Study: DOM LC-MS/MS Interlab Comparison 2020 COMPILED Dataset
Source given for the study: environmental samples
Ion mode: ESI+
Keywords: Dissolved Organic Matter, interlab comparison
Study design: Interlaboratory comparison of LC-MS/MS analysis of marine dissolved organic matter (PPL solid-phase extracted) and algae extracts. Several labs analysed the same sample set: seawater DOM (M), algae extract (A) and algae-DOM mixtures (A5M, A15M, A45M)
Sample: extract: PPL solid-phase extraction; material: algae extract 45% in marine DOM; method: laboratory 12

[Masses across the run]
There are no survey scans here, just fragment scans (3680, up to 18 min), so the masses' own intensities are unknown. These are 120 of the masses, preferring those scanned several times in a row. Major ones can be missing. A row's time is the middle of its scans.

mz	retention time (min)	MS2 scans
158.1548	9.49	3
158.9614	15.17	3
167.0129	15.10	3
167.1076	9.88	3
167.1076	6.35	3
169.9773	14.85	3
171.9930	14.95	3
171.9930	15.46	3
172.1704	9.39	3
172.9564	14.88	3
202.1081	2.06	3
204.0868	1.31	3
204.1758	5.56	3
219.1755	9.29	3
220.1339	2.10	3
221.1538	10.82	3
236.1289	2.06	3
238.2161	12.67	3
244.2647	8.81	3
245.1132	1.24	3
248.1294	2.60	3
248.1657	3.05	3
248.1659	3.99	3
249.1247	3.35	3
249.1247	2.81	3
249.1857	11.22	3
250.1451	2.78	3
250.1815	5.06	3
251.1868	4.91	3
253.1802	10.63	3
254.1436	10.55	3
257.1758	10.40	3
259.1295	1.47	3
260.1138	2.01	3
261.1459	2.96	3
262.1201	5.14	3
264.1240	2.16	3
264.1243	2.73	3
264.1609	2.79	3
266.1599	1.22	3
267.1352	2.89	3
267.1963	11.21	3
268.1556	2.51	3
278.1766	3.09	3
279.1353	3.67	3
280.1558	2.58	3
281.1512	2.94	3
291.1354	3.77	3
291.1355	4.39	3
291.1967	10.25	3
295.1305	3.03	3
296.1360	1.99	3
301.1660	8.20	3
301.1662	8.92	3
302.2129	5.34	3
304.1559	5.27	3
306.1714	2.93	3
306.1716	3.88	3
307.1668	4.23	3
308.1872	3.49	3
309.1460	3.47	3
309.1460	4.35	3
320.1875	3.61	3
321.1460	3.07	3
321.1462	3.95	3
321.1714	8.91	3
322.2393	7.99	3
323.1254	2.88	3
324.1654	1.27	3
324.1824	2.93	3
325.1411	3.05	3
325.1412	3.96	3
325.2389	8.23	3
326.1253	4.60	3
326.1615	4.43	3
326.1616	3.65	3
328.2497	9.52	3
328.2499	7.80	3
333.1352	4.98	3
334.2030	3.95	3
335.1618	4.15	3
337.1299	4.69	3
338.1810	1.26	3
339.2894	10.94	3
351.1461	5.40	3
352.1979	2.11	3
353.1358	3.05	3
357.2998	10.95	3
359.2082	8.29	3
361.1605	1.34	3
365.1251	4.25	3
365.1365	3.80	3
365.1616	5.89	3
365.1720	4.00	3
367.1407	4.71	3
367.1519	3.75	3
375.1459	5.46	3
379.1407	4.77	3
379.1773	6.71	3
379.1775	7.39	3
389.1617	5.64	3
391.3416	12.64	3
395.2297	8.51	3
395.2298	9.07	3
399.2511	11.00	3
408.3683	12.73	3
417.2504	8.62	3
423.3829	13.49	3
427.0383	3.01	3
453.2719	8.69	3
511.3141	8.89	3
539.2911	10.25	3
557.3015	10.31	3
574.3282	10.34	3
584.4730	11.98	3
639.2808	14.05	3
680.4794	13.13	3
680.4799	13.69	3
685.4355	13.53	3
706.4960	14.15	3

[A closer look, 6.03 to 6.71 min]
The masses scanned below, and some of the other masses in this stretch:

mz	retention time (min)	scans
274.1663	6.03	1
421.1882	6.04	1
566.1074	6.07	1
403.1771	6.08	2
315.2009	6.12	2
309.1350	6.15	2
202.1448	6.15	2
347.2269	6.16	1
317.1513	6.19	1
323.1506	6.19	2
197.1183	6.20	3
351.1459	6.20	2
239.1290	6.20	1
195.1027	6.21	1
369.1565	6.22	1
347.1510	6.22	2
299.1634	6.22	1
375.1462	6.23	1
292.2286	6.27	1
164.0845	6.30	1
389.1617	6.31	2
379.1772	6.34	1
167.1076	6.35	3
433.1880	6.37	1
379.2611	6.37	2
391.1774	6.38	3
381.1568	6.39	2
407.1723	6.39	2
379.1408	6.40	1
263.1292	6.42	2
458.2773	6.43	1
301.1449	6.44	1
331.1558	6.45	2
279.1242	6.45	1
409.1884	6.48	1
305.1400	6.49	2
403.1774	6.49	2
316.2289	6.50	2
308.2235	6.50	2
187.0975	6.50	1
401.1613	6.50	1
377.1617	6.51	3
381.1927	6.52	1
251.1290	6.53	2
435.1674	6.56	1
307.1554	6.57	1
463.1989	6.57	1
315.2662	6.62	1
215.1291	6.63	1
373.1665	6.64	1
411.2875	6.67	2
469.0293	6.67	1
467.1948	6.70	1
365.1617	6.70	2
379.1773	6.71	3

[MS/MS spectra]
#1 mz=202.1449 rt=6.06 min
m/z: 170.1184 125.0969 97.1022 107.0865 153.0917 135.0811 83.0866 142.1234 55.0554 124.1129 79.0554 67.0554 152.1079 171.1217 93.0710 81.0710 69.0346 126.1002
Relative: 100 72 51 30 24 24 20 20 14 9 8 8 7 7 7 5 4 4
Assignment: Likely formula C10H19NO3 ([M+H]+, ion C10H20NO3+). (p = 0.99). Class: Fatty Acyls.
Chance of each structure for C10H19NO3 [M+H]+:
0.42 methyl 9-amino-9-oxononanoate, COC(=O)CCCCCCCC(N)=O
0.03 10-amino-10-oxodecanoic acid, NC(=O)CCCCCCCCC(=O)O
0.03 8-amino-3,6-dimethyl-8-oxooctanoic acid, CC(CCC(C)CC(=O)O)CC(N)=O
0.52 other
Fragment ions:
m/z 170.1184 C9H16NO2+
m/z 153.0917 C9H13O2+
m/z 152.1079 C9H14NO+
m/z 142.1234 C8H16NO+
m/z 125.0969 C8H13O+
m/z 124.1129 C8H14N+
m/z 107.0865 C8H11+
m/z 97.1022 C7H13+
m/z 93.0710 C7H9+
m/z 83.0866 C6H11+
m/z 81.0710 C6H9+
m/z 79.0554 C6H7+
m/z 67.0554 C5H7+
m/z 55.0554 C4H7+

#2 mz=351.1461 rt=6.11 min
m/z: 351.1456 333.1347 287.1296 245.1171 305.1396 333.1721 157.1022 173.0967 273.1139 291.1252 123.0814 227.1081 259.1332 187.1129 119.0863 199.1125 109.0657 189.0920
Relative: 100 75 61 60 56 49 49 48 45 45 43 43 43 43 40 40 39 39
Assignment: Likely formula C18H22O7 ([M+H]+, ion C18H23O7+). (p = 0.91).
Chance of each structure for C18H22O7 [M+H]+:
0.08 CC1C(=O)OC2CC34C5CC(C(C)(C)C)C3C(=O)OC4(C(=O)O5)C21O
0.03 CC(O)C1OC(=O)C=C2C3(C)C(O)CCC4(C)C(=O)OC(C43)C3OC213
0.89 other
Fragment ions:
m/z 351.1456 precursor
m/z 333.1347 C18H21O6+
m/z 305.1396 C17H21O5+
m/z 291.1252 C16H19O5+
m/z 287.1296 C17H19O4+
m/z 273.1139 C16H17O4+
m/z 259.1332 C16H19O3+
m/z 227.1081 C15H15O2+
m/z 199.1125 C14H15O+
m/z 189.0920 C12H13O2+
m/z 187.1129 C13H15O+
m/z 173.0967 C12H13O+
m/z 157.1022 C12H13+
m/z 119.0863 C9H11+
m/z 109.0657 C7H9O+

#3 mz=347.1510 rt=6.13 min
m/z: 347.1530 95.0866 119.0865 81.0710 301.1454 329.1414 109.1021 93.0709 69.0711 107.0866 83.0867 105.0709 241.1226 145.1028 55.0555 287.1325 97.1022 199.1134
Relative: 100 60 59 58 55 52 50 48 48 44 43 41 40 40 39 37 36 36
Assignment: Composition C19H23O6+; not identified further. (p = 1.00).
Fragment ions:
m/z 347.1530 precursor
m/z 329.1414 C19H21O5+
m/z 301.1454 C18H21O4+
m/z 241.1226 C16H17O2+
m/z 199.1134 C14H15O+
m/z 145.1028 C11H13+
m/z 119.0865 C9H11+
m/z 109.1021 C8H13+
m/z 107.0866 C8H11+
m/z 105.0709 C8H9+
m/z 97.1022 C7H13+
m/z 95.0866 C7H11+
m/z 93.0709 C7H9+
m/z 83.0867 C6H11+
m/z 81.0710 C6H9+
m/z 69.0711 C5H9+
m/z 55.0555 C4H7+

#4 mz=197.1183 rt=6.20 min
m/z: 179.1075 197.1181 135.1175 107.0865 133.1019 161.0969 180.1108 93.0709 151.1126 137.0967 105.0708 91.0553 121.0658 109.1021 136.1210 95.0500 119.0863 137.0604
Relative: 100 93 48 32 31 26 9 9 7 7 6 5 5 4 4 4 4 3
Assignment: Neutral formula C11H16O3 ([M+H]+); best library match Loliolide, SMILES C1C(O)CC(C)(C)C2=CC(=O)OC12C. No standard was run, so an isomer is possible. Belongs to Organoheterocyclic compounds / Benzofurans.
Fragment ions:
m/z 197.1181 precursor
m/z 179.1075 C11H15O2+
m/z 161.0969 C11H13O+
m/z 151.1126 C10H15O+
m/z 137.0967 C9H13O+
m/z 137.0604 C8H9O2+
m/z 135.1175 C10H15+
m/z 121.0658 C8H9O+
m/z 119.0863 C9H11+
m/z 109.1021 C8H13+
m/z 107.0865 C8H11+
m/z 105.0708 C8H9+
m/z 95.0500 C6H7O+
m/z 93.0709 C7H9+
m/z 91.0553 C7H7+

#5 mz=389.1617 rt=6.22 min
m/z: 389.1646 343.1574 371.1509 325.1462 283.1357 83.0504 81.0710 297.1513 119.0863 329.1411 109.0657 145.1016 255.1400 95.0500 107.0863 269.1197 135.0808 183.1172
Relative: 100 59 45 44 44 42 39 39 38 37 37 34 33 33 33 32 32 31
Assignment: Likely formula C21H24O7 ([M+H]+, ion C21H25O7+). (p = 0.83).
Fragment ions:
m/z 389.1646 precursor
m/z 371.1509 C21H23O6+
m/z 343.1574 C20H23O5+
m/z 329.1411 C19H21O5+
m/z 325.1462 C20H21O4+
m/z 297.1513 C19H21O3+
m/z 283.1357 C18H19O3+
m/z 269.1197 C17H17O3+
m/z 255.1400 C17H19O2+
m/z 183.1172 C14H15+
m/z 145.1016 C11H13+
m/z 119.0863 C9H11+
m/z 109.0657 C7H9O+
m/z 107.0863 C8H11+
m/z 95.0500 C6H7O+
m/z 83.0504 C5H7O+
m/z 81.0710 C6H9+

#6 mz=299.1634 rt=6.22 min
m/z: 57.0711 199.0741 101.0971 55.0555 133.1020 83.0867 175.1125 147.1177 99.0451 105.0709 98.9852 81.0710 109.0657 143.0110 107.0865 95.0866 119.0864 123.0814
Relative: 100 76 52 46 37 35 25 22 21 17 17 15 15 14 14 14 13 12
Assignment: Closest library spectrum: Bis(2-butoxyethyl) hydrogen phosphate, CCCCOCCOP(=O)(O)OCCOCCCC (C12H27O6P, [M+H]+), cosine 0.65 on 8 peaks; too weak to name it. Ranked ion formulas (unconfirmed): C12H28O6P+ 0.24. Small ions: 147.1177 C11H15+, 119.0864 C9H11+, 109.0657 C7H9O+, 107.0865 C8H11+, 105.0709 C8H9+, 101.0971 C6H13O+, 99.0451 C5H7O2+, 95.0866 C7H11+, 83.0867 C6H11+, 81.0710 C6H9+, 57.0711 C4H9+, 55.0555 C4H7+.

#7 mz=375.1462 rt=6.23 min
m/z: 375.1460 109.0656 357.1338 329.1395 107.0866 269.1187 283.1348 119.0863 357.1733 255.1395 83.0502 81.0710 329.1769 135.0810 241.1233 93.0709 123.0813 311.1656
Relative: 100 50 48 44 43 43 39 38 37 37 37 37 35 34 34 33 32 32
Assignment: Likely formula C20H22O7 ([M+H]+, ion C20H23O7+). (p = 0.86).
Fragment ions:
m/z 375.1460 precursor
m/z 357.1338 C20H21O6+
m/z 329.1395 C19H21O5+
m/z 283.1348 C18H19O3+
m/z 269.1187 C17H17O3+
m/z 255.1395 C17H19O2+
m/z 241.1233 C16H17O2+
m/z 119.0863 C9H11+
m/z 109.0656 C7H9O+
m/z 107.0866 C8H11+
m/z 93.0709 C7H9+
m/z 83.0502 C5H7O+
m/z 81.0710 C6H9+

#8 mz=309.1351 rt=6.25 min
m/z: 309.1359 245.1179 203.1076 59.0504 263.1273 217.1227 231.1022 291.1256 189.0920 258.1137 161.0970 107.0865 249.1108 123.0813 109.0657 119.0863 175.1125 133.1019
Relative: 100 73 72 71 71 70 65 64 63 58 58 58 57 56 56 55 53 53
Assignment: Likely formula C16H20O6 ([M+H]+, ion C16H21O6+). (p = 0.91).
Fragment ions:
m/z 309.1359 precursor
m/z 291.1256 C16H19O5+
m/z 245.1179 C15H17O3+
m/z 231.1022 C14H15O3+
m/z 217.1227 C14H17O2+
m/z 203.1076 C13H15O2+
m/z 189.0920 C12H13O2+
m/z 175.1125 C12H15O+
m/z 161.0970 C11H13O+
m/z 119.0863 C9H11+
m/z 109.0657 C7H9O+
m/z 107.0865 C8H11+
m/z 59.0504 C3H7O+

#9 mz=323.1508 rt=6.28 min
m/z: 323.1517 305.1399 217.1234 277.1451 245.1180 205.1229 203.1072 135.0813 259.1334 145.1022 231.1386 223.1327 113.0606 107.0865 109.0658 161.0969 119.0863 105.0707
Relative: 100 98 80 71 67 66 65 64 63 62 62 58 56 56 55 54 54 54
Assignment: Likely formula C17H22O6 ([M+H]+, ion C17H23O6+). (p = 0.85).
Fragment ions:
m/z 323.1517 precursor
m/z 305.1399 C17H21O5+
m/z 277.1451 C16H21O4+
m/z 259.1334 C16H19O3+
m/z 245.1180 C15H17O3+
m/z 231.1386 C15H19O2+
m/z 217.1234 C14H17O2+
m/z 205.1229 C13H17O2+
m/z 203.1072 C13H15O2+
m/z 161.0969 C11H13O+
m/z 145.1022 C11H13+
m/z 119.0863 C9H11+
m/z 113.0606 C6H9O2+
m/z 109.0658 C7H9O+
m/z 107.0865 C8H11+
m/z 105.0707 C8H9+

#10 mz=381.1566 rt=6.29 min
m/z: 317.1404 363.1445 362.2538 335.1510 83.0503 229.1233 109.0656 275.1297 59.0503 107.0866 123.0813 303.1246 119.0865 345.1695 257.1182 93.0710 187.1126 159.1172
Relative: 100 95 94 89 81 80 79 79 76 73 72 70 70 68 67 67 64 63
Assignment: Likely formula C19H24O8 ([M+H]+, ion C19H25O8+). (p = 0.92).
Fragment ions:
m/z 363.1445 C19H23O7+
m/z 335.1510 C18H23O6+
m/z 317.1404 C18H21O5+
m/z 303.1246 C17H19O5+
m/z 275.1297 C16H19O4+
m/z 257.1182 C16H17O3+
m/z 229.1233 C15H17O2+
m/z 187.1126 C13H15O+
m/z 159.1172 C12H15+
m/z 119.0865 C9H11+
m/z 109.0656 C7H9O+
m/z 107.0866 C8H11+
m/z 93.0710 C7H9+
m/z 83.0503 C5H7O+
m/z 59.0503 C3H7O+

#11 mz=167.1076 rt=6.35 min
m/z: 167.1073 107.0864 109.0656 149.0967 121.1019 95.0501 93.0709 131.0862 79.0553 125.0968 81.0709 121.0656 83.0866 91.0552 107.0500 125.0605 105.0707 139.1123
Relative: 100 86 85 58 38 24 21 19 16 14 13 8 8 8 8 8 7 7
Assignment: Composition C10H15O2+; not identified further. (p = 1.00).
Fragment ions:
m/z 167.1073 precursor
m/z 149.0967 C10H13O+
m/z 139.1123 C9H15O+
m/z 131.0862 C10H11+
m/z 125.0968 C8H13O+
m/z 125.0605 C7H9O2+
m/z 121.0656 C8H9O+
m/z 109.0656 C7H9O+
m/z 107.0864 C8H11+
m/z 107.0500 C7H7O+
m/z 105.0707 C8H9+
m/z 95.0501 C6H7O+
m/z 93.0709 C7H9+
m/z 91.0552 C7H7+
m/z 83.0866 C6H11+
m/z 81.0709 C6H9+
m/z 79.0553 C6H7+

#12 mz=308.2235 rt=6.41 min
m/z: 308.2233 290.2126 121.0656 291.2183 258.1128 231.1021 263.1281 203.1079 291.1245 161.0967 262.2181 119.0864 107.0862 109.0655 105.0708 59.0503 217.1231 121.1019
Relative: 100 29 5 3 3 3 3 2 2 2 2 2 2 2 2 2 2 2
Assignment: Composition C18H30NO3+; not identified further. (p = 0.99).
Fragment ions:
m/z 308.2233 precursor
m/z 290.2126 C18H28NO2+
m/z 262.2181 C17H28NO+
m/z 161.0967 C11H13O+
m/z 121.0656 C8H9O+
m/z 119.0864 C9H11+
m/z 109.0655 C7H9O+
m/z 107.0862 C8H11+
m/z 105.0708 C8H9+
m/z 59.0503 C3H7O+

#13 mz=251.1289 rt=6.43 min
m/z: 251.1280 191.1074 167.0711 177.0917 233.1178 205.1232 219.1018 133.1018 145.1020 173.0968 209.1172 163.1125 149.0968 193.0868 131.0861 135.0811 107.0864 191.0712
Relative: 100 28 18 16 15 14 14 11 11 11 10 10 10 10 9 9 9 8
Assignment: Composition C14H19O4+; not identified further. (p = 1.00).
Fragment ions:
m/z 251.1280 precursor
m/z 233.1178 C14H17O3+
m/z 219.1018 C13H15O3+
m/z 209.1172 C12H17O3+
m/z 205.1232 C13H17O2+
m/z 193.0868 C11H13O3+
m/z 191.1074 C12H15O2+
m/z 191.0712 C11H11O3+
m/z 177.0917 C11H13O2+
m/z 173.0968 C12H13O+
m/z 167.0711 C9H11O3+
m/z 163.1125 C11H15O+
m/z 149.0968 C10H13O+
m/z 145.1020 C11H13+
m/z 131.0861 C10H11+
m/z 107.0864 C8H11+

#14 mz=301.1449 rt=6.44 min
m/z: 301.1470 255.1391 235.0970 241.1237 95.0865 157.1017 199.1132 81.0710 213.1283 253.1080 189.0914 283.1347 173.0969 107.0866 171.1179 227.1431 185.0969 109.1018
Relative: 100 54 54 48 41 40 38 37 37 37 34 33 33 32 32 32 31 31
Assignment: Composition C18H21O4+; not identified further. (p = 1.00).
Fragment ions:
m/z 301.1470 precursor
m/z 283.1347 C18H19O3+
m/z 255.1391 C17H19O2+
m/z 241.1237 C16H17O2+
m/z 235.0970 C13H15O4+
m/z 227.1431 C16H19O+
m/z 213.1283 C15H17O+
m/z 199.1132 C14H15O+
m/z 189.0914 C12H13O2+
m/z 185.0969 C13H13O+
m/z 173.0969 C12H13O+
m/z 171.1179 C13H15+
m/z 157.1017 C12H13+
m/z 109.1018 C8H13+
m/z 107.0866 C8H11+
m/z 95.0865 C7H11+
m/z 81.0710 C6H9+

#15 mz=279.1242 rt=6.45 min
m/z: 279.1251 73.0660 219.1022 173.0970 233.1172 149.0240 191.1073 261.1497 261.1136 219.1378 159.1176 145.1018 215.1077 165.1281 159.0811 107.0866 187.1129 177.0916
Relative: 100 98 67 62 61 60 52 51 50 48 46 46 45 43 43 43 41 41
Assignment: Likely formula C15H18O5 ([M+H]+, ion C15H19O5+). (p = 0.91).
Fragment ions:
m/z 279.1251 precursor
m/z 261.1136 C15H17O4+
m/z 233.1172 C14H17O3+
m/z 219.1022 C13H15O3+
m/z 215.1077 C14H15O2+
m/z 191.1073 C12H15O2+
m/z 187.1129 C13H15O+
m/z 177.0916 C11H13O2+
m/z 173.0970 C12H13O+
m/z 165.1281 C11H17O+
m/z 159.1176 C12H15+
m/z 159.0811 C11H11O+
m/z 149.0240 C8H5O3+
m/z 145.1018 C11H13+
m/z 107.0866 C8H11+
m/z 73.0660 C4H9O+

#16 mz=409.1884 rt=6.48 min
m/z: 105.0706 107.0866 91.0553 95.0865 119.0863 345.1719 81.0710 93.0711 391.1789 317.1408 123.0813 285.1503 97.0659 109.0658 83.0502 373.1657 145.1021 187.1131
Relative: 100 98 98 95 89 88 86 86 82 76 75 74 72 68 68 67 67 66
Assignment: Likely formula C21H28O8 ([M+H]+, ion C21H29O8+). (p = 0.81).
Fragment ions:
m/z 391.1789 C21H27O7+
m/z 373.1657 C21H25O6+
m/z 345.1719 C20H25O5+
m/z 317.1408 C18H21O5+
m/z 285.1503 C18H21O3+
m/z 187.1131 C13H15O+
m/z 145.1021 C11H13+
m/z 119.0863 C9H11+
m/z 109.0658 C7H9O+
m/z 107.0866 C8H11+
m/z 105.0706 C8H9+
m/z 97.0659 C6H9O+
m/z 95.0865 C7H11+
m/z 93.0711 C7H9+
m/z 91.0553 C7H7+
m/z 83.0502 C5H7O+
m/z 81.0710 C6H9+

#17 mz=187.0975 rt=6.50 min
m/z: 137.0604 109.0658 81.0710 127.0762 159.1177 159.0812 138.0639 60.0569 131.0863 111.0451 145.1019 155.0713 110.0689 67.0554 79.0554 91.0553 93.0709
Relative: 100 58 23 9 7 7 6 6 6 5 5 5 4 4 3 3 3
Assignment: Likely formula C9H14O4 ([M+H]+, ion C9H15O4+). (p = 0.94).
Fragment ions:
m/z 155.0713 C8H11O3+
m/z 137.0604 C8H9O2+
m/z 127.0762 C7H11O2+
m/z 111.0451 C6H7O2+
m/z 109.0658 C7H9O+
m/z 81.0710 C6H9+

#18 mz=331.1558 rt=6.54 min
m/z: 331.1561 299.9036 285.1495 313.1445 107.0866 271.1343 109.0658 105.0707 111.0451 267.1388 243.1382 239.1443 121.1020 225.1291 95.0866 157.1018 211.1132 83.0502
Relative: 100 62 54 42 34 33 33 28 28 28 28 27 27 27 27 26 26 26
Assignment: Likely formula C19H22O5 ([M+H]+, ion C19H23O5+). (p = 0.84).
Fragment ions:
m/z 331.1561 precursor
m/z 313.1445 C19H21O4+
m/z 285.1495 C18H21O3+
m/z 271.1343 C17H19O3+
m/z 267.1388 C18H19O2+
m/z 243.1382 C16H19O2+
m/z 239.1443 C17H19O+
m/z 225.1291 C16H17O+
m/z 211.1132 C15H15O+
m/z 157.1018 C12H13+
m/z 111.0451 C6H7O2+
m/z 109.0658 C7H9O+
m/z 107.0866 C8H11+
m/z 105.0707 C8H9+
m/z 95.0866 C7H11+
m/z 83.0502 C5H7O+

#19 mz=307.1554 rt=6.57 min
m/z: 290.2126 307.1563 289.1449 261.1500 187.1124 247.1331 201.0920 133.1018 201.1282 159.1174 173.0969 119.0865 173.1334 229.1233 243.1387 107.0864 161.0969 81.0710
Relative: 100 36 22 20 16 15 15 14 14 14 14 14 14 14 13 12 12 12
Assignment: Likely formula C17H22O5 ([M+H]+, ion C17H23O5+). (p = 0.77).
Fragment ions:
m/z 307.1563 precursor
m/z 289.1449 C17H21O4+
m/z 261.1500 C16H21O3+
m/z 247.1331 C15H19O3+
m/z 243.1387 C16H19O2+
m/z 229.1233 C15H17O2+
m/z 201.1282 C14H17O+
m/z 201.0920 C13H13O2+
m/z 187.1124 C13H15O+
m/z 173.1334 C13H17+
m/z 173.0969 C12H13O+
m/z 161.0969 C11H13O+
m/z 159.1174 C12H15+
m/z 119.0865 C9H11+
m/z 107.0864 C8H11+
m/z 81.0710 C6H9+

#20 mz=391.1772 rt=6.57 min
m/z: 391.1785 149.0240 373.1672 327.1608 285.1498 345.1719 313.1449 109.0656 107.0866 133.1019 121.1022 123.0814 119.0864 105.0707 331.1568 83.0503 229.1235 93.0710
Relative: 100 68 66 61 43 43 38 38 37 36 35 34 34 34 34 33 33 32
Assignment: Likely formula C21H26O7 ([M+H]+, ion C21H27O7+). (p = 0.74).
Fragment ions:
m/z 391.1785 precursor
m/z 373.1672 C21H25O6+
m/z 345.1719 C20H25O5+
m/z 331.1568 C19H23O5+
m/z 327.1608 C20H23O4+
m/z 313.1449 C19H21O4+
m/z 285.1498 C18H21O3+
m/z 229.1235 C15H17O2+
m/z 149.0240 C8H5O3+
m/z 119.0864 C9H11+
m/z 109.0656 C7H9O+
m/z 107.0866 C8H11+
m/z 105.0707 C8H9+
m/z 93.0710 C7H9+
m/z 83.0503 C5H7O+

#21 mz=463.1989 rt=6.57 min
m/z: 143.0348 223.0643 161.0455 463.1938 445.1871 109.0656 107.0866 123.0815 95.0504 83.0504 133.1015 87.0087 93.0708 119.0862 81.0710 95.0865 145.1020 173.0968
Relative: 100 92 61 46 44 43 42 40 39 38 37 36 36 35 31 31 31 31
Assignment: Tentative composition C24H31O9+. (p = 0.88).
Fragment ions:
m/z 463.1938 precursor
m/z 445.1871 C24H29O8+
m/z 173.0968 C12H13O+
m/z 161.0455 C6H9O5+
m/z 145.1020 C11H13+
m/z 143.0348 C6H7O4+
m/z 119.0862 C9H11+
m/z 109.0656 C7H9O+
m/z 107.0866 C8H11+
m/z 95.0865 C7H11+
m/z 95.0504 C6H7O+
m/z 93.0708 C7H9+
m/z 87.0087 C3H3O3+
m/z 83.0504 C5H7O+
m/z 81.0710 C6H9+

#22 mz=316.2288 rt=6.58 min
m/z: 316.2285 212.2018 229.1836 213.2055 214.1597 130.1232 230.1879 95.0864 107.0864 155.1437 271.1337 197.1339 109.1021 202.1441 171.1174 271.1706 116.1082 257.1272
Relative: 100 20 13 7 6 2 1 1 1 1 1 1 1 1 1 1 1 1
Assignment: Composition C20H30NO2+; not identified further. (p = 0.99).
Fragment ions:
m/z 316.2285 precursor
m/z 271.1706 C18H23O2+
m/z 229.1836 C16H23N+•
m/z 214.1597 C15H20N+
m/z 212.2018 C13H26NO+
m/z 197.1339 C15H17+
m/z 171.1174 C13H15+
m/z 155.1437 C10H19O+
m/z 130.1232 C7H16NO+
m/z 116.1082 C6H14NO+
m/z 109.1021 C8H13+
m/z 107.0864 C8H11+
m/z 95.0864 C7H11+

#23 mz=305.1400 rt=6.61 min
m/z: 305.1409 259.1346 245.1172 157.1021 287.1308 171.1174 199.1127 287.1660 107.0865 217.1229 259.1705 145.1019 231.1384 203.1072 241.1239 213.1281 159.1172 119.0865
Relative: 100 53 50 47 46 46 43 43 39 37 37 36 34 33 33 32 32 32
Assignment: Composition C17H21O5+; not identified further. (p = 1.00).
Fragment ions:
m/z 305.1409 precursor
m/z 287.1308 C17H19O4+
m/z 259.1346 C16H19O3+
m/z 245.1172 C15H17O3+
m/z 241.1239 C16H17O2+
m/z 231.1384 C15H19O2+
m/z 217.1229 C14H17O2+
m/z 213.1281 C15H17O+
m/z 203.1072 C13H15O2+
m/z 199.1127 C14H15O+
m/z 171.1174 C13H15+
m/z 159.1172 C12H15+
m/z 157.1021 C12H13+
m/z 145.1019 C11H13+
m/z 119.0865 C9H11+
m/z 107.0865 C8H11+

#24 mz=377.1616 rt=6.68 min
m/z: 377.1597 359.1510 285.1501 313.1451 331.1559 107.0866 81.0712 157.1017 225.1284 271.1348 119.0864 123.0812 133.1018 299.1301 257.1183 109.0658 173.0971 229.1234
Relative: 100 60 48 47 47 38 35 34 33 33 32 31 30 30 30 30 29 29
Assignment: Composition C20H25O7+; not identified further. (p = 1.00).
Fragment ions:
m/z 377.1597 precursor
m/z 359.1510 C20H23O6+
m/z 331.1559 C19H23O5+
m/z 313.1451 C19H21O4+
m/z 299.1301 C18H19O4+
m/z 285.1501 C18H21O3+
m/z 271.1348 C17H19O3+
m/z 257.1183 C16H17O3+
m/z 229.1234 C15H17O2+
m/z 225.1284 C16H17O+
m/z 173.0971 C12H13O+
m/z 157.1017 C12H13+
m/z 119.0864 C9H11+
m/z 109.0658 C7H9O+
m/z 107.0866 C8H11+
m/z 81.0712 C6H9+

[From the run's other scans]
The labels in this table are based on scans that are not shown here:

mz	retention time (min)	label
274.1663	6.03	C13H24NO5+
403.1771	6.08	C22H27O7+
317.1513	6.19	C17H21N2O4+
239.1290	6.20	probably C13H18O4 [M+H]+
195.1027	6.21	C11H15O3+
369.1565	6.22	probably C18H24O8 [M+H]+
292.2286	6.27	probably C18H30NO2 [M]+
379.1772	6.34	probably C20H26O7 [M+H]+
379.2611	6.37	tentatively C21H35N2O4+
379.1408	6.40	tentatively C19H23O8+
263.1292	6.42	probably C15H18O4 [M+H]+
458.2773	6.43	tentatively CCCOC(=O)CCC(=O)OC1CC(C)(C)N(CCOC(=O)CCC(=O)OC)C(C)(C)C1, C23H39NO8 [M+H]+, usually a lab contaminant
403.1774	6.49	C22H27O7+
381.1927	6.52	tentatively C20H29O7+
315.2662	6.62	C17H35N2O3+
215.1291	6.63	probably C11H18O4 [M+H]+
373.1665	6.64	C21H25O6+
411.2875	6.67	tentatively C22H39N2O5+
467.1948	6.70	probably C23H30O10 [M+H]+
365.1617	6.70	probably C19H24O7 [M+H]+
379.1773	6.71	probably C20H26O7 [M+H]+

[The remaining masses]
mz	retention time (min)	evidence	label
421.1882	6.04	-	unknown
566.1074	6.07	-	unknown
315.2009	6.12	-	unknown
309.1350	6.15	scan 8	probably C16H20O6 [M+H]+
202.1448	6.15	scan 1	probably C10H19NO3 [M+H]+
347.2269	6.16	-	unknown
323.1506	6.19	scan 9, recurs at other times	probably C17H22O6 [M+H]+ (perhaps background, or a peak's tail)
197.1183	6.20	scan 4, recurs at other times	putatively Loliolide, C11H16O3 [M+H]+ (perhaps background, or a peak's tail)
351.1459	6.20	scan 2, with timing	probably [M+H-H2O]+ of the molecule that gives 369.1565 (C18H24O8)
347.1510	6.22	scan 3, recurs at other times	C19H23O6+ (perhaps background, or a peak's tail)
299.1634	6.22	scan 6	unknown
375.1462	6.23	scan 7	probably C20H22O7 [M+H]+
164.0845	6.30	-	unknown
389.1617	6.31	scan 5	probably C21H24O7 [M+H]+
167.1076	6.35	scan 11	C10H15O2+
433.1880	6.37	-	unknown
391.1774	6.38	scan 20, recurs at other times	probably C21H26O7 [M+H]+ (perhaps background, or a peak's tail)
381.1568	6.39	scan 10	probably C19H24O8 [M+H]+
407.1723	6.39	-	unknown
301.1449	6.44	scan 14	C18H21O4+
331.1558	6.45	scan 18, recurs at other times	probably C19H22O5 [M+H]+ (perhaps background, or a peak's tail)
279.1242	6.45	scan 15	probably C15H18O5 [M+H]+
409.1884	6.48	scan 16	probably C21H28O8 [M+H]+
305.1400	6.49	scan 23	C17H21O5+
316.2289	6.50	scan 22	C20H30NO2+
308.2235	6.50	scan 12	C18H30NO3+
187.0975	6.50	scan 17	probably C9H14O4 [M+H]+
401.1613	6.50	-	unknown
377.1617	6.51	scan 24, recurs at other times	C20H25O7+ (perhaps background, or a peak's tail)
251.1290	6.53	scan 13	C14H19O4+
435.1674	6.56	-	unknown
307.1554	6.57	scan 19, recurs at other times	probably C17H22O5 [M+H]+ (perhaps background, or a peak's tail)
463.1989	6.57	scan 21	tentatively C24H31O9+
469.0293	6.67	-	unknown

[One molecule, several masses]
- At 6.22 min, 2 masses probably come from one molecule, C18H24O8: 369.1565 [M+H]+ and 351.1459 [M+H-H2O]+.